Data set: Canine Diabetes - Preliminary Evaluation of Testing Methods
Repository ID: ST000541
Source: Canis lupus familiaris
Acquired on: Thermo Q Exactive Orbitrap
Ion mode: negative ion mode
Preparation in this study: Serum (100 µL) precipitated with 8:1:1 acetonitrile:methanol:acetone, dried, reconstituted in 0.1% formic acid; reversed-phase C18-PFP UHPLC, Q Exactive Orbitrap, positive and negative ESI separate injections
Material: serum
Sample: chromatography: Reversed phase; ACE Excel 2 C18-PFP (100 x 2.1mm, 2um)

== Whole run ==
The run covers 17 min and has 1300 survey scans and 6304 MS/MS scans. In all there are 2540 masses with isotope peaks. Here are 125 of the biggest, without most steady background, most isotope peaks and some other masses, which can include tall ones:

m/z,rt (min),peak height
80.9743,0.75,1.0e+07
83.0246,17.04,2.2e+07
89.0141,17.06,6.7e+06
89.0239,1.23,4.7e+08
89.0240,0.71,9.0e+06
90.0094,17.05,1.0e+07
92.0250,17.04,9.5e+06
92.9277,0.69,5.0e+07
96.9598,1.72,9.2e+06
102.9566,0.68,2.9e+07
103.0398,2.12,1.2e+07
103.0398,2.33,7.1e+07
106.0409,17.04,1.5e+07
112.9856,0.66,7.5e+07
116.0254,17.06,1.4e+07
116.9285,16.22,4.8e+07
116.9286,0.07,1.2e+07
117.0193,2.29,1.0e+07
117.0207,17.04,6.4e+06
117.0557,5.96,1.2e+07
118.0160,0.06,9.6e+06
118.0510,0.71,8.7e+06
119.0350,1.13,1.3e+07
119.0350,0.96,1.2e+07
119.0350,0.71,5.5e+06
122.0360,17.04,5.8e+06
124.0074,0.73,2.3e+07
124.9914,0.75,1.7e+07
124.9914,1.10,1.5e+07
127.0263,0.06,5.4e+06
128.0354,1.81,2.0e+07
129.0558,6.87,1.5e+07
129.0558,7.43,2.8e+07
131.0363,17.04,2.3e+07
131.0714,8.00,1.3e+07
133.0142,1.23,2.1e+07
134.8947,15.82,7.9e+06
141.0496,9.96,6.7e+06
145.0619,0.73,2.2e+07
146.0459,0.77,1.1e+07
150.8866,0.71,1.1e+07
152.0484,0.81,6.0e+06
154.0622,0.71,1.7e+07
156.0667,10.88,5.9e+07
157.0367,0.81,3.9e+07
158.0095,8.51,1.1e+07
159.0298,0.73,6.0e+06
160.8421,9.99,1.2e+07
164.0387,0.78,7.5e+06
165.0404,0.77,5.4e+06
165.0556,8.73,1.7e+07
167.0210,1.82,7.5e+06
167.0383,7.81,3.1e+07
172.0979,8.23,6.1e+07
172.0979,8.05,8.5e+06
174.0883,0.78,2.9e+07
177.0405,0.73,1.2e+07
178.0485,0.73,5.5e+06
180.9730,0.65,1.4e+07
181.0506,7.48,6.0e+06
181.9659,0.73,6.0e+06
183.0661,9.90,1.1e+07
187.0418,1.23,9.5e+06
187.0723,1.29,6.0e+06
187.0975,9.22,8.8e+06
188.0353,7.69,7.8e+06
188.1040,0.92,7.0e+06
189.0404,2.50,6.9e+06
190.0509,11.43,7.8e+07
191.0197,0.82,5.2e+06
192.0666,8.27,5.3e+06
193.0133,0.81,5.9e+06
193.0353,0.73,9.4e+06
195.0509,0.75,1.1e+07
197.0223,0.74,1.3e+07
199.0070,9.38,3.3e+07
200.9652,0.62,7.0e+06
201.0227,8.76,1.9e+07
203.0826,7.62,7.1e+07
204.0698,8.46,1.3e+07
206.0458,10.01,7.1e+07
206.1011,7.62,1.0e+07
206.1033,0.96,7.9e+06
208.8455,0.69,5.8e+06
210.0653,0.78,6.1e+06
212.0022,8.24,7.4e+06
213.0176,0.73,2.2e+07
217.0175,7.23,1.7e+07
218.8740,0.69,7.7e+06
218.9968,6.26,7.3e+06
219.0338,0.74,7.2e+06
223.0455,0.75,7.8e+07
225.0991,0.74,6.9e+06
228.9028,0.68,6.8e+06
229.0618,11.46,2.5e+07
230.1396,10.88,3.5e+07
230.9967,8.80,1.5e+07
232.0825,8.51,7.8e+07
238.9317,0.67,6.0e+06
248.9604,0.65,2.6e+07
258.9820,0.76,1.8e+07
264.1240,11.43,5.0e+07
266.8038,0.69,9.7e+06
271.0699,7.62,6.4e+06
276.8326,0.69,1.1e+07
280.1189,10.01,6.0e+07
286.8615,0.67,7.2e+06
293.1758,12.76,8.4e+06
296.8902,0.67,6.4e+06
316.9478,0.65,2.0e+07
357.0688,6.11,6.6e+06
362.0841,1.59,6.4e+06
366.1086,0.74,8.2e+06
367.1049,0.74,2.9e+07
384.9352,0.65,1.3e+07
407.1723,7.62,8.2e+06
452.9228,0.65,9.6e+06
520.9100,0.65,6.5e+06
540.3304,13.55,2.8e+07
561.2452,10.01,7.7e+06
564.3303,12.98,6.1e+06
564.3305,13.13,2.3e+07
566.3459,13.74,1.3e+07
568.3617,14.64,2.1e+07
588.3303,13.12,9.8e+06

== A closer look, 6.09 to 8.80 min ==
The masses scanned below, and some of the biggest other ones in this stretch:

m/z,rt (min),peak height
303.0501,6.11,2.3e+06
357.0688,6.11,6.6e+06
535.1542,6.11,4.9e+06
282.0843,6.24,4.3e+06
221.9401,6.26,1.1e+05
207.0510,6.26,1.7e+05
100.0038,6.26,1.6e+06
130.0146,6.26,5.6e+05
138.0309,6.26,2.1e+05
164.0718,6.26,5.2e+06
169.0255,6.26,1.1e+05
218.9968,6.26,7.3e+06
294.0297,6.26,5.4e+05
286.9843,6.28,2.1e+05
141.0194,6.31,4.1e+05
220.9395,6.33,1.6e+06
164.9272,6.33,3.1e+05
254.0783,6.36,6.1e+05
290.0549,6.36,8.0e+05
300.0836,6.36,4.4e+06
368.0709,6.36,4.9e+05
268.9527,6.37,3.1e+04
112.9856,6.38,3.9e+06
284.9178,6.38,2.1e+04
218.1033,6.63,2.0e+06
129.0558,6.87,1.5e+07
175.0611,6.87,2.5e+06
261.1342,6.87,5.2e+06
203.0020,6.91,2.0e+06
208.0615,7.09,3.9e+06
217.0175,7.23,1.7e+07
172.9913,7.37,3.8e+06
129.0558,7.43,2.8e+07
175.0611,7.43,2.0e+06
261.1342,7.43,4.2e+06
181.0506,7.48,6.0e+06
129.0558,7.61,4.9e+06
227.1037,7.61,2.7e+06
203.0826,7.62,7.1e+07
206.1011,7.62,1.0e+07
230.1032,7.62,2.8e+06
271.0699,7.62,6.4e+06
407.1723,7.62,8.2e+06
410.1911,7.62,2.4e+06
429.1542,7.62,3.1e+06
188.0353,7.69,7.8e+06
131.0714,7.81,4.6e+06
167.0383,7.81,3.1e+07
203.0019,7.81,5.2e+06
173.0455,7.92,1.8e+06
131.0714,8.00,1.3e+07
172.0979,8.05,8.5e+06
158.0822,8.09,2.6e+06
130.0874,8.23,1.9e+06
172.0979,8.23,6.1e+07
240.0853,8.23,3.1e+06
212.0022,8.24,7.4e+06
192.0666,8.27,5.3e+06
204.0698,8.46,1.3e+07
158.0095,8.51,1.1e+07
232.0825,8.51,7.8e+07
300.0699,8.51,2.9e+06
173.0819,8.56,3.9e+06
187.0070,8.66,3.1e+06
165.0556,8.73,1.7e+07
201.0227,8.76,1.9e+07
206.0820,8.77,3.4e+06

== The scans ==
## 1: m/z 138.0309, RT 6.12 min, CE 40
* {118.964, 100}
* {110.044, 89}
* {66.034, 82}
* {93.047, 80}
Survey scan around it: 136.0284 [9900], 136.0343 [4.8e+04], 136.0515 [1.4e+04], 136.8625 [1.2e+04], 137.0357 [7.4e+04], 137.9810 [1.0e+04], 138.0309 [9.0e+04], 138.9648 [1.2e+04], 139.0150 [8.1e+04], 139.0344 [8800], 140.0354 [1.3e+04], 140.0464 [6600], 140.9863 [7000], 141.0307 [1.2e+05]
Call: Best ion formula, uncertain: C5H4N3O2-. Much of the strong signal is not assigned to this ion.

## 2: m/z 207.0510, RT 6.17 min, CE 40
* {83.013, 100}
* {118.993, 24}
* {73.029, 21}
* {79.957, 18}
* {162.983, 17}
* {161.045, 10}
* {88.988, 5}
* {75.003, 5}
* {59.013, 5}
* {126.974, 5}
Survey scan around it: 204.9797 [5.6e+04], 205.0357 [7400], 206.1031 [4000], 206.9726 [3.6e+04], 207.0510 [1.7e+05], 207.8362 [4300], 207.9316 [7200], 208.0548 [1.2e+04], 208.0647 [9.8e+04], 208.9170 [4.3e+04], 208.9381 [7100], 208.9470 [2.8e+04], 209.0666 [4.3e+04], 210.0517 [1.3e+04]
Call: Ion formula C7H11O7-; adduct and structure open.
Peak formulas, by exact mass: 59.013: C2H3O2- loss of C5H8O5; 73.029: C3H5O2- loss of C4H6O5; 83.013: C4H3O2- loss of C3H8O5; 88.988: C2HO4- loss of C5H10O3; 161.045: C6H9O5- loss of CH2O2

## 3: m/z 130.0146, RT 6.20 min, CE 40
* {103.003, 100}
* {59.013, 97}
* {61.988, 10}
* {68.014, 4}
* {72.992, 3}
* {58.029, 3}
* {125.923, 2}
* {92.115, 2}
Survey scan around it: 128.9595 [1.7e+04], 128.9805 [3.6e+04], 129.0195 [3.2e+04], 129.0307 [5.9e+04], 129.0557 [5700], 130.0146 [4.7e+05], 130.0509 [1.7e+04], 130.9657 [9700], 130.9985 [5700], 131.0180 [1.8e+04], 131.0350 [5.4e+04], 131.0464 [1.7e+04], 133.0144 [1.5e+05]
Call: Ion formula C4H4NO4-; adduct and structure open.
Peak formulas, by exact mass: 59.013: C2H3O2- loss of C2HNO2; 103.003: C3H3O4- loss of HCN

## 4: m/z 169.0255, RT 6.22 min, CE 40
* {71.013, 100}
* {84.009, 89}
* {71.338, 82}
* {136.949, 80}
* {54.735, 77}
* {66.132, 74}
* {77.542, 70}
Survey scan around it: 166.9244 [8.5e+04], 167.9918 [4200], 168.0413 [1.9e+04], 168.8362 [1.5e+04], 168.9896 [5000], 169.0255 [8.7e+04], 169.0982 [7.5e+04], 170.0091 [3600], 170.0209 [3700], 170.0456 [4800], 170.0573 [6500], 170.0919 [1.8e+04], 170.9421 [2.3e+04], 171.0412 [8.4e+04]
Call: Ion formula C6H5N2O4-; adduct and structure open. Much of the strong signal is not assigned to this ion. The spectrum may be mixed.

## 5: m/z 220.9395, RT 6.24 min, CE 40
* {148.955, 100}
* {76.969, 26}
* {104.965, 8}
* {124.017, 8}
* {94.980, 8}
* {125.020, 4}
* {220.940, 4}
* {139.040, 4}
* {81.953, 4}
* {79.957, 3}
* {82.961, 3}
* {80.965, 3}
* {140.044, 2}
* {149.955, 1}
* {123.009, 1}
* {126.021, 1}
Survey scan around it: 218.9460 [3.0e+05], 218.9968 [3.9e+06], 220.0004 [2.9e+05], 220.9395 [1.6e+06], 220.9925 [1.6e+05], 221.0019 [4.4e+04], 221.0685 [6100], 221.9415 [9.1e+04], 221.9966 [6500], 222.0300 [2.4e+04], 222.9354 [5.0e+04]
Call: Reads as inorganic or metal-containing ion.

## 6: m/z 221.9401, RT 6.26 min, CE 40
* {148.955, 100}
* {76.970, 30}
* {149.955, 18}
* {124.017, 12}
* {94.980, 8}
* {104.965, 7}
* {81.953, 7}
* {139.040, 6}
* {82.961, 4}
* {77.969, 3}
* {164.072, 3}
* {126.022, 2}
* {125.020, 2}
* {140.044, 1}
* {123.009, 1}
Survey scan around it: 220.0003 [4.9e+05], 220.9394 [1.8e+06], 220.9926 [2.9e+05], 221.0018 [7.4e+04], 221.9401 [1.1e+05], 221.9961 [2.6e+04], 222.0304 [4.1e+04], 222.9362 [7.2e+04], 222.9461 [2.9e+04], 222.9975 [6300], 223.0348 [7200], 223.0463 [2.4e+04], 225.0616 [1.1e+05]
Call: Reads as inorganic or metal-containing ion.

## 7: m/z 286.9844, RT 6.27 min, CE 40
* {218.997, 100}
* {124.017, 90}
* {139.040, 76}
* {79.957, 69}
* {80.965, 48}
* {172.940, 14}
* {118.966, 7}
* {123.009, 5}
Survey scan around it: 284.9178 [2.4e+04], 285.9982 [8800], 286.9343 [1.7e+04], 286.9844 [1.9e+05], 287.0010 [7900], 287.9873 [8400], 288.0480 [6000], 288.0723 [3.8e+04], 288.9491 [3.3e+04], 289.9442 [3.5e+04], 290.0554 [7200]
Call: C8H8NaO8S-; most likely C7H8O6S as [M-H+HCOONa]-. No structure assigned. Class: Organic sulfuric acids and derivatives. This ion alone may not settle the call.
Peak formulas, by exact mass: 80.965: HO3S-; 124.017: C6H4O3-•; 139.040: C7H7O3- loss of CHNaO5S; 218.997: C7H7O6S- loss of CHNaO2

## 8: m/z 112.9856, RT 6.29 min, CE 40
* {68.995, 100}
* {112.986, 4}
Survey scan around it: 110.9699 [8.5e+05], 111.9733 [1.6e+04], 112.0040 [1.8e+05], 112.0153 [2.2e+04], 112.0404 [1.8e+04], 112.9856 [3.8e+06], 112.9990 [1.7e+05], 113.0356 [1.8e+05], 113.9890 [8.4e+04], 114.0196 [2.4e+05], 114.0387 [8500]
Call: [M-H]- of C2HF3O2, probably Trifluoroacetic acid, O=C(O)C(F)(F)F. Class: Carboxylic acids and derivatives. A better scan would help confirm this.
Structure candidates for C2HF3O2 [M-H]-, most likely first: Trifluoroacetic acid, O=C(O)C(F)(F)F, p=0.77; not listed, p=0.23
Peak formulas, by exact mass: 68.995: CF3- loss of CO2; 112.986: precursor

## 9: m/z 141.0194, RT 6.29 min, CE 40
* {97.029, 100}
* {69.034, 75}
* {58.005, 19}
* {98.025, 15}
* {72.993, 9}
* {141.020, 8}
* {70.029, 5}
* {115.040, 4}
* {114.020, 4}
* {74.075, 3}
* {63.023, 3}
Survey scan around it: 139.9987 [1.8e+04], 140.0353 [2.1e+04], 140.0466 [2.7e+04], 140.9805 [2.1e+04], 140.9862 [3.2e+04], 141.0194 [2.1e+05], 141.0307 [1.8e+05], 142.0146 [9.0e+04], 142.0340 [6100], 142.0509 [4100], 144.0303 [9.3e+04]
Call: C6H5O4-; most likely C6H6O4 as [M-H]-. No structure assigned.
Structure candidates for C6H6O4 [M-H]-, most likely first: 4-hydroxymuconic semialdehyde, O=CC=C(O)C=CC(=O)O, p=0.12; 5-hydroxymethyl-2-furancarboxylic acid, O=C(O)c1ccc(CO)o1, p=0.10; 2-hydroxy-6-oxohexa-2,4-dienoic acid, O=CC=CC=C(O)C(=O)O, p=0.04; cis,cis-muconic acid, O=C(O)C=CC=CC(=O)O, p=0.04; not listed, p=0.70
Peak formulas, by exact mass: 69.034: C4H5O- loss of C2O3; 72.993: C2HO3- loss of C4H4O; 97.029: C5H5O2- loss of CO2; 141.020: precursor

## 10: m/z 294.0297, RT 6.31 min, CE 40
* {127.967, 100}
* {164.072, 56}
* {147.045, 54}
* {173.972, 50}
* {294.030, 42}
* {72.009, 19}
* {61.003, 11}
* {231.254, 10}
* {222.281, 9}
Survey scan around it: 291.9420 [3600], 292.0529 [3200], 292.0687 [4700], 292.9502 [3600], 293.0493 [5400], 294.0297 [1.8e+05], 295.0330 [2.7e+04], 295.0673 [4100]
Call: Formula candidates: C9H14NO6P2- 0.14. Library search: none.

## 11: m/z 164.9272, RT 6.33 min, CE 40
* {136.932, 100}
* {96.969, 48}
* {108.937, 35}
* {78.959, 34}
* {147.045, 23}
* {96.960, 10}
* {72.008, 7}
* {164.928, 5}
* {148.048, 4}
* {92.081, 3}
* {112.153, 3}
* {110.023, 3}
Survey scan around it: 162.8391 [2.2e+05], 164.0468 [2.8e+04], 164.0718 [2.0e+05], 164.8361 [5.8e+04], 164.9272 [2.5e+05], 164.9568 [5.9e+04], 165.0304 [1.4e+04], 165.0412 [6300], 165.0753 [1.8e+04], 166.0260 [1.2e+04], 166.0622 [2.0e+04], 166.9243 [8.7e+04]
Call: Reads as inorganic or metal-containing ion.

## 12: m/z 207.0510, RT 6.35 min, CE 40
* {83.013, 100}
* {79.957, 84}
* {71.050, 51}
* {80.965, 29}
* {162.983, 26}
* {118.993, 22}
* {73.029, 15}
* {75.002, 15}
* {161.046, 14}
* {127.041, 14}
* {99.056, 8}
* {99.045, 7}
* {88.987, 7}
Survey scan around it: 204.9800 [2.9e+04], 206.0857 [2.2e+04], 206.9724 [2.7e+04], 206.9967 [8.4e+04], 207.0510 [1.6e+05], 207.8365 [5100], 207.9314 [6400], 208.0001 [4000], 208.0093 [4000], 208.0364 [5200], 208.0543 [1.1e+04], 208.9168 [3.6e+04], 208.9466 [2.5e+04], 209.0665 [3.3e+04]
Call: Ion formula C7H11O7-; adduct and structure open.
Peak formulas, by exact mass: 71.050: C4H7O- loss of C3H4O6; 73.029: C3H5O2- loss of C4H6O5; 83.013: C4H3O2- loss of C3H8O5; 88.987: C2HO4- loss of C5H10O3; 99.045: C5H7O2- loss of C2H4O5; 127.041: C6H7O3- loss of CH4O4; 161.046: C6H9O5- loss of CH2O2

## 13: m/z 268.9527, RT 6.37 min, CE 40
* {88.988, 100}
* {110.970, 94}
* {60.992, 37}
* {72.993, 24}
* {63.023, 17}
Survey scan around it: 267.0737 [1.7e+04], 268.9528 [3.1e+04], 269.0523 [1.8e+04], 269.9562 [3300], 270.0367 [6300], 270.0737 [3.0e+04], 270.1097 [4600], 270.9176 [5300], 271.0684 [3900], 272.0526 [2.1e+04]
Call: Reads as inorganic or metal-containing ion.

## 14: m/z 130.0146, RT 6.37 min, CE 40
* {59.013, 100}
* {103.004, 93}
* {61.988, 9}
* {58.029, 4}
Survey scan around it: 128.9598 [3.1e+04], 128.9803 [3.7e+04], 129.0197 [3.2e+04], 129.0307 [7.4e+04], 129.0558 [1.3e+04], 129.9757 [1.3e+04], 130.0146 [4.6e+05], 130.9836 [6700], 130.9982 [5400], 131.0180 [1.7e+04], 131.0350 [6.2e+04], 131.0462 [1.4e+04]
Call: Ion formula C4H4NO4-; adduct and structure open.
Peak formulas, by exact mass: 58.029: C2H4NO- loss of C2O3; 59.013: C2H3O2- loss of C2HNO2; 103.004: C3H3O4- loss of HCN

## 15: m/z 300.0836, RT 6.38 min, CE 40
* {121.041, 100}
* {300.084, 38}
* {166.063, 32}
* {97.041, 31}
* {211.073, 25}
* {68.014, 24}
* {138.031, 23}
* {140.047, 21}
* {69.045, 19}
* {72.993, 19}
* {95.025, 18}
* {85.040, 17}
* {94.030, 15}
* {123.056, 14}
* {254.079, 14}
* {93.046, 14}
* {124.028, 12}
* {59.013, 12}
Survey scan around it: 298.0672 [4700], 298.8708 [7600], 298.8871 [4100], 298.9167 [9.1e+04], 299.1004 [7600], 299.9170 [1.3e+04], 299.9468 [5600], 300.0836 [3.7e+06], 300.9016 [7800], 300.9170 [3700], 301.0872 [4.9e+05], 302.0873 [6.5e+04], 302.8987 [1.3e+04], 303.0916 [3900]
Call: Ion formula C11H14N3O7-; adduct and structure open.
Peak formulas, by exact mass: 59.013: C2H3O2-; 68.014: C3H2NO-; 69.045: C3H5N2-; 72.993: C2HO3-; 85.040: C3H5N2O-; 93.046: C5H5N2-; 94.030: C5H4NO-; 95.025: C4H3N2O-; 97.041: C4H5N2O-; 121.041: C6H5N2O- loss of C5H9NO6; 123.056: C6H7N2O- loss of C5H7NO6; 124.028: C5H4N2O2-•; 138.031: C5H4N3O2- loss of C6H10O5; 140.047: C5H6N3O2- loss of C6H8O5; 166.063: C7H8N3O2- loss of C4H6O5; 211.073: C9H11N2O4- loss of C2H3NO3; 254.079: C10H12N3O5- loss of CH2O2; 300.084: precursor

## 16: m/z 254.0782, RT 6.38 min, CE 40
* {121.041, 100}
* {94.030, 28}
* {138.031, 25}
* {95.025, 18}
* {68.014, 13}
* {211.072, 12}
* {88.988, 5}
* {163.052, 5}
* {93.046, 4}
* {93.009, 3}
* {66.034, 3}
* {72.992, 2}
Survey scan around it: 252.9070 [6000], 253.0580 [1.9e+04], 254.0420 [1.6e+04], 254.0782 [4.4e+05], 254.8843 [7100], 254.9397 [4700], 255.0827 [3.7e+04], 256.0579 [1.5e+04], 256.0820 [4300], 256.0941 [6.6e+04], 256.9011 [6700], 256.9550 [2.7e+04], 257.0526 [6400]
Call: Elutes with scan 15, and together they fit one molecule, C10H13N3O5, as [M+HCOO]- there and [M-H]- here. [M-H]- of C10H13N3O5; best candidate, uncertain: 5-Formyl-deoxycytidine, Nc1nc(=O)n(C2CC(O)C(CO)O2)cc1C=O. Class: Pyrimidine nucleosides.
Structure candidates for C10H13N3O5 [M-H]-, most likely first: 5-Formyl-deoxycytidine, Nc1nc(=O)n(C2CC(O)C(CO)O2)cc1C=O, p=0.59; not listed, p=0.41
Peak formulas, by exact mass: 68.014: C3H2NO- loss of C7H10N2O4; 88.988: C2HO4- loss of C8H11N3O; 93.046: C5H5N2- loss of C5H7NO5; 94.030: C5H4NO- loss of C5H8N2O4; 95.025: C4H3N2O- loss of C6H9NO4; 121.041: C6H5N2O- loss of C4H7NO4; 138.031: C5H4N3O2- loss of C5H8O3; 163.052: C8H7N2O2- loss of C2H5NO3; 211.072: C9H11N2O4- loss of HNCO

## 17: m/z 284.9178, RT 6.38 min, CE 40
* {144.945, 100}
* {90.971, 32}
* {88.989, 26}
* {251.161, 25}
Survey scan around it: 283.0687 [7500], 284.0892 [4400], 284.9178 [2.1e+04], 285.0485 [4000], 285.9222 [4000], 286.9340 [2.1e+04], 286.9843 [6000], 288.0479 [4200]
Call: Reads as inorganic or metal-containing ion. A better scan would help confirm this.

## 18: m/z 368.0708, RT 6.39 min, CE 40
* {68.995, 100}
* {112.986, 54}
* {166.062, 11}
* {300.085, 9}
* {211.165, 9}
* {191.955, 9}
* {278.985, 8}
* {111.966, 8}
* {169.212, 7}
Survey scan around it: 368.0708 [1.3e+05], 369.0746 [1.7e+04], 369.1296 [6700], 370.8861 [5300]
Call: Elutes with scan 16, and together they fit one molecule, C10H13N3O5, as [M-H]- there and [M+CF3COO]- here. [M+CF3COO]- of C10H13N3O5; best candidate, uncertain: 5-Formyl-deoxycytidine, Nc1nc(=O)n(C2CC(O)C(CO)O2)cc1C=O. Class: Pyrimidine nucleosides. This ion alone may not settle the call.
Peak formulas, by exact mass: 68.995: CF3-; 112.986: C2F3O2-; 166.062: C7H8N3O2-

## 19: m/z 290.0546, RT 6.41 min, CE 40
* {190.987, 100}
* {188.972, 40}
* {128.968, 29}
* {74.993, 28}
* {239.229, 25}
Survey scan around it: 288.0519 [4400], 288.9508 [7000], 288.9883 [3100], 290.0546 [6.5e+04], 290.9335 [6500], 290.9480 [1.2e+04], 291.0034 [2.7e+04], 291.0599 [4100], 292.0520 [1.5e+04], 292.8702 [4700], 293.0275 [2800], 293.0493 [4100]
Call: Appears at about the same time as scan 16, and the two masses fit one molecule, C10H13N3O5, as [M-H]- there and [M+Cl]- here. From this scan alone: Reads as inorganic or metal-containing ion.

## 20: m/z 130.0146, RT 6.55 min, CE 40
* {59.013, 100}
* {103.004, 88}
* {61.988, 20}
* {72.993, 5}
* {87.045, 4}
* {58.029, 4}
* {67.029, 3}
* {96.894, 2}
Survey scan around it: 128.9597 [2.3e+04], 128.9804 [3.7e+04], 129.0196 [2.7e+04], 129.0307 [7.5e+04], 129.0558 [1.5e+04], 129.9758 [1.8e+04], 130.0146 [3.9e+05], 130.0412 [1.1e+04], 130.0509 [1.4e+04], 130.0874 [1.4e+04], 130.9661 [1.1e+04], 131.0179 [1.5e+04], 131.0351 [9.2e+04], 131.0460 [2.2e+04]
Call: Ion formula C4H4NO4-; adduct and structure open.
Peak formulas, by exact mass: 59.013: C2H3O2- loss of C2HNO2; 72.993: C2HO3- loss of C2H3NO; 103.004: C3H3O4- loss of HCN

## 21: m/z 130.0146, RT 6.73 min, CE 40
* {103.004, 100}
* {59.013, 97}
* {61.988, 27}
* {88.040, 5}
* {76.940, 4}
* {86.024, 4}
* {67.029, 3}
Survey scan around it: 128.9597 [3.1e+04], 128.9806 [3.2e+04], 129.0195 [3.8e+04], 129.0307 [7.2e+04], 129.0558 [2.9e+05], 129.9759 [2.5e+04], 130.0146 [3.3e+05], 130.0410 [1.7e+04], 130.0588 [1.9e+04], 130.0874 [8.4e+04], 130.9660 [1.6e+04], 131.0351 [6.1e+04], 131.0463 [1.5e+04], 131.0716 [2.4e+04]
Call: Ion formula C4H4NO4-; adduct and structure open.
Peak formulas, by exact mass: 59.013: C2H3O2- loss of C2HNO2; 103.004: C3H3O4- loss of HCN

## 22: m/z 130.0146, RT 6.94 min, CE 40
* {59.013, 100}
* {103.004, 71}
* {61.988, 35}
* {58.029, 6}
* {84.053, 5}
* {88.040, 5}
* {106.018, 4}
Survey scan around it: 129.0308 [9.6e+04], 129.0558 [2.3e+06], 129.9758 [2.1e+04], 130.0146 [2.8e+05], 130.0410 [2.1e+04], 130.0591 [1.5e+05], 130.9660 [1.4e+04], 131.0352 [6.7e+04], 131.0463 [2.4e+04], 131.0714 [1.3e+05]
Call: Ion formula C4H4NO4-; adduct and structure open.
Peak formulas, by exact mass: 58.029: C2H4NO- loss of C2O3; 59.013: C2H3O2- loss of C2HNO2; 103.004: C3H3O4- loss of HCN

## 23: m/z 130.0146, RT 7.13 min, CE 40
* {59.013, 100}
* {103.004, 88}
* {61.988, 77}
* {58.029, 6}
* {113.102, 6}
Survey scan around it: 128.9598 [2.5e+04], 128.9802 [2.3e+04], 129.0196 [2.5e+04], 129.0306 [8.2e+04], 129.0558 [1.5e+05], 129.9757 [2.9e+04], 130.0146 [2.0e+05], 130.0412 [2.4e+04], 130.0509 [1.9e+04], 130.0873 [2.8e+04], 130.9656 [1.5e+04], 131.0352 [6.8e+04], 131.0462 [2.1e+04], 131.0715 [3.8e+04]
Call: Ion formula C4H4NO4-; adduct and structure open.
Peak formulas, by exact mass: 59.013: C2H3O2- loss of C2HNO2; 103.004: C3H3O4- loss of HCN

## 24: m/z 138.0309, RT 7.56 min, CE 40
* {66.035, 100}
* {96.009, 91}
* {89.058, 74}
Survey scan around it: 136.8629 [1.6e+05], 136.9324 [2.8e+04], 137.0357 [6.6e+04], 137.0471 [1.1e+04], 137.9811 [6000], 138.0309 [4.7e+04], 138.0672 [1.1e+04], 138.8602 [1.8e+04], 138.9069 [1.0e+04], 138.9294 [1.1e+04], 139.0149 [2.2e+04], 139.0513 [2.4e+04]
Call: Ion formula C5H4N3O2-; adduct and structure open.
Peak formulas, by exact mass: 66.035: C4H4N- loss of CN2O2; 96.009: C4H2NO2- loss of CH2N2

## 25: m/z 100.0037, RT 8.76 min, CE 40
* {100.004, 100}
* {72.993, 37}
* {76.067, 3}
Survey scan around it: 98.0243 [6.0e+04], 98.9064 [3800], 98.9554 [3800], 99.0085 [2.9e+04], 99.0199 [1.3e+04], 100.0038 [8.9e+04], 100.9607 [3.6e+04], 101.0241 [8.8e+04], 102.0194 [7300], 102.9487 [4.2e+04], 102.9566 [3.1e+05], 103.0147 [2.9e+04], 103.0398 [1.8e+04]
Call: C3H2NO3-; most likely C3H3NO3 as [M-H]-. No structure assigned. A better scan would help confirm this.
Structure candidates for C3H3NO3 [M-H]-, most likely first: 4-hydroxy-2H-1,2-oxazol-5-one, O=c1o[nH]cc1O, p=0.07; 2-cyano-2-hydroxyacetic acid, N#CC(O)C(=O)O (in silico), p=0.04; not listed, p=0.89
Peak formulas, by exact mass: 72.993: C2HO3- loss of HCN; 100.004: precursor

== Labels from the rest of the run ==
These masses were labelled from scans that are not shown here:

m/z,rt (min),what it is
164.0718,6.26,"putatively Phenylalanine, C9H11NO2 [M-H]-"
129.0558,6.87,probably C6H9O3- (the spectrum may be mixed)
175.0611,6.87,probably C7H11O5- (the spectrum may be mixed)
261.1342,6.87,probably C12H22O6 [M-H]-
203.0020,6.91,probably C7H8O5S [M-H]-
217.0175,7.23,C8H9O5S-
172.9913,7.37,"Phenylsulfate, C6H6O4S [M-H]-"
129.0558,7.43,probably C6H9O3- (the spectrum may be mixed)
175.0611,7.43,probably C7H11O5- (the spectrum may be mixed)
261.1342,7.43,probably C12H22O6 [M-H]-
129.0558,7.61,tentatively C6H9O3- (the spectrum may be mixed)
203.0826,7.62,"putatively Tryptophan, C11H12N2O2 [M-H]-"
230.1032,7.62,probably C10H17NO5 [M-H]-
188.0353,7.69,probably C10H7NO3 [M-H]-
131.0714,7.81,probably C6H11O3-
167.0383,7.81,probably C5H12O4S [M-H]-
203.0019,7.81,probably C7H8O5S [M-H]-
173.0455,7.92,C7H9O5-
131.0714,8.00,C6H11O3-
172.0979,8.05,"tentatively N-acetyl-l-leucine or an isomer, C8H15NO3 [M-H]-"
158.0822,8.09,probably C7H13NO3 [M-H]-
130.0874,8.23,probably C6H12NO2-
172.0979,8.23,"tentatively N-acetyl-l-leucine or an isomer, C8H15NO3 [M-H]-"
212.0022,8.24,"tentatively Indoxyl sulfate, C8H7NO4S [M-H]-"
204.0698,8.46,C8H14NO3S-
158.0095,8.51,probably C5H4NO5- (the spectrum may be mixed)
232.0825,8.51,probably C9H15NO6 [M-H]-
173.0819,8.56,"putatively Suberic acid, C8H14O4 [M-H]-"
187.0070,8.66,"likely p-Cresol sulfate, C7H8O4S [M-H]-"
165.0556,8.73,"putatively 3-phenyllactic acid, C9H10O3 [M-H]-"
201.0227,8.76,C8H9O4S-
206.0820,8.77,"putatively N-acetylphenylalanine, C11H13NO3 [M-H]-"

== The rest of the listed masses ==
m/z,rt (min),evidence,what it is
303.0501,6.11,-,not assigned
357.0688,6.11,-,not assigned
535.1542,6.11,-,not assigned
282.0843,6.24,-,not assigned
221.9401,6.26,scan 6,probably an inorganic or metal-containing ion
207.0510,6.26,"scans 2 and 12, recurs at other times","C7H11O7- (perhaps background, or a peak's tail)"
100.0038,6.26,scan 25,probably C3H3NO3 [M-H]-
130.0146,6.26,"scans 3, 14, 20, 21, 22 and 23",C4H4NO4-
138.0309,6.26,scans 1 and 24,tentatively C5H4N3O2- (the spectrum may be mixed)
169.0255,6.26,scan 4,probably C6H5N2O4- (the spectrum may be mixed)
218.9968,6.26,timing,probably [M-H]- of the molecule that gives 286.9843 (C7H8O6S)
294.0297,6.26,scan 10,not assigned
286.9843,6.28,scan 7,probably C7H8O6S [M-H+HCOONa]-
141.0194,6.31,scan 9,probably C6H6O4 [M-H]-
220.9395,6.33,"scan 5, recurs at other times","probably an inorganic or metal-containing ion (perhaps background, or a peak's tail)"
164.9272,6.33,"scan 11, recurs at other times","probably an inorganic or metal-containing ion (perhaps background, or a peak's tail)"
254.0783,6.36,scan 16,"tentatively 5-Formyl-deoxycytidine, C10H13N3O5 [M-H]-"
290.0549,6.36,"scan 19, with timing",probably [M+Cl]- of the molecule that gives 254.0783 (tentatively 5-Formyl-deoxycytidine)
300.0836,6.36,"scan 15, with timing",probably [M+HCOO]- of the molecule that gives 254.0783 (tentatively 5-Formyl-deoxycytidine)
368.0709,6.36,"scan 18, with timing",probably [M+CF3COO]- of the molecule that gives 254.0783 (tentatively 5-Formyl-deoxycytidine)
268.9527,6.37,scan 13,probably an inorganic or metal-containing ion
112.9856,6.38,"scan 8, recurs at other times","likely Trifluoroacetic acid, C2HF3O2 [M-H]-, usually a lab contaminant (perhaps background, or a peak's tail)"
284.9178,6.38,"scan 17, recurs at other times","probably an inorganic or metal-containing ion (perhaps background, or a peak's tail)"
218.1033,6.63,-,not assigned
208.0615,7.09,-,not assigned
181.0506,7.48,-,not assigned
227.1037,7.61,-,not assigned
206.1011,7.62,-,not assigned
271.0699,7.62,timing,probably [M-H+HCOONa]- of the molecule that gives 203.0826 (putatively Tryptophan)
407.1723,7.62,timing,probably [2M-H]- of the molecule that gives 203.0826 (putatively Tryptophan)
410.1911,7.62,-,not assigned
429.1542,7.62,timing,probably [2M+Na-2H]- of the molecule that gives 203.0826 (putatively Tryptophan)
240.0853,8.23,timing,probably [M-H+HCOONa]- of the molecule that gives 172.0979 (tentatively N-acetyl-l-leucine or an isomer)
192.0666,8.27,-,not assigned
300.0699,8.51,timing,probably [M-H+HCOONa]- of the molecule that gives 232.0825 (C9H15NO6)

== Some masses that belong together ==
- At 6.28 min, 2 masses probably come from one molecule, C7H8O6S: 286.9843 [M-H+HCOONa]- and 218.9968 [M-H]-.
- At 6.36 min, 4 masses probably come from one molecule, tentatively 5-Formyl-deoxycytidine (C10H13N3O5): 254.0783 [M-H]-, 300.0836 [M+HCOO]-, 290.0549 [M+Cl]- and 368.0709 [M+CF3COO]-.
- At 7.62 min, 4 masses probably come from one molecule, putatively Tryptophan (C11H12N2O2): 203.0826 [M-H]-, 271.0699 [M-H+HCOONa]-, 407.1723 [2M-H]- and 429.1542 [2M+Na-2H]-.
- At 8.23 min, 2 masses probably come from one molecule, tentatively N-acetyl-l-leucine or an isomer (C8H15NO3): 172.0979 [M-H]- and 240.0853 [M-H+HCOONa]-.
- At 8.51 min, 2 masses probably come from one molecule, C9H15NO6: 232.0825 [M-H]- and 300.0699 [M-H+HCOONa]-.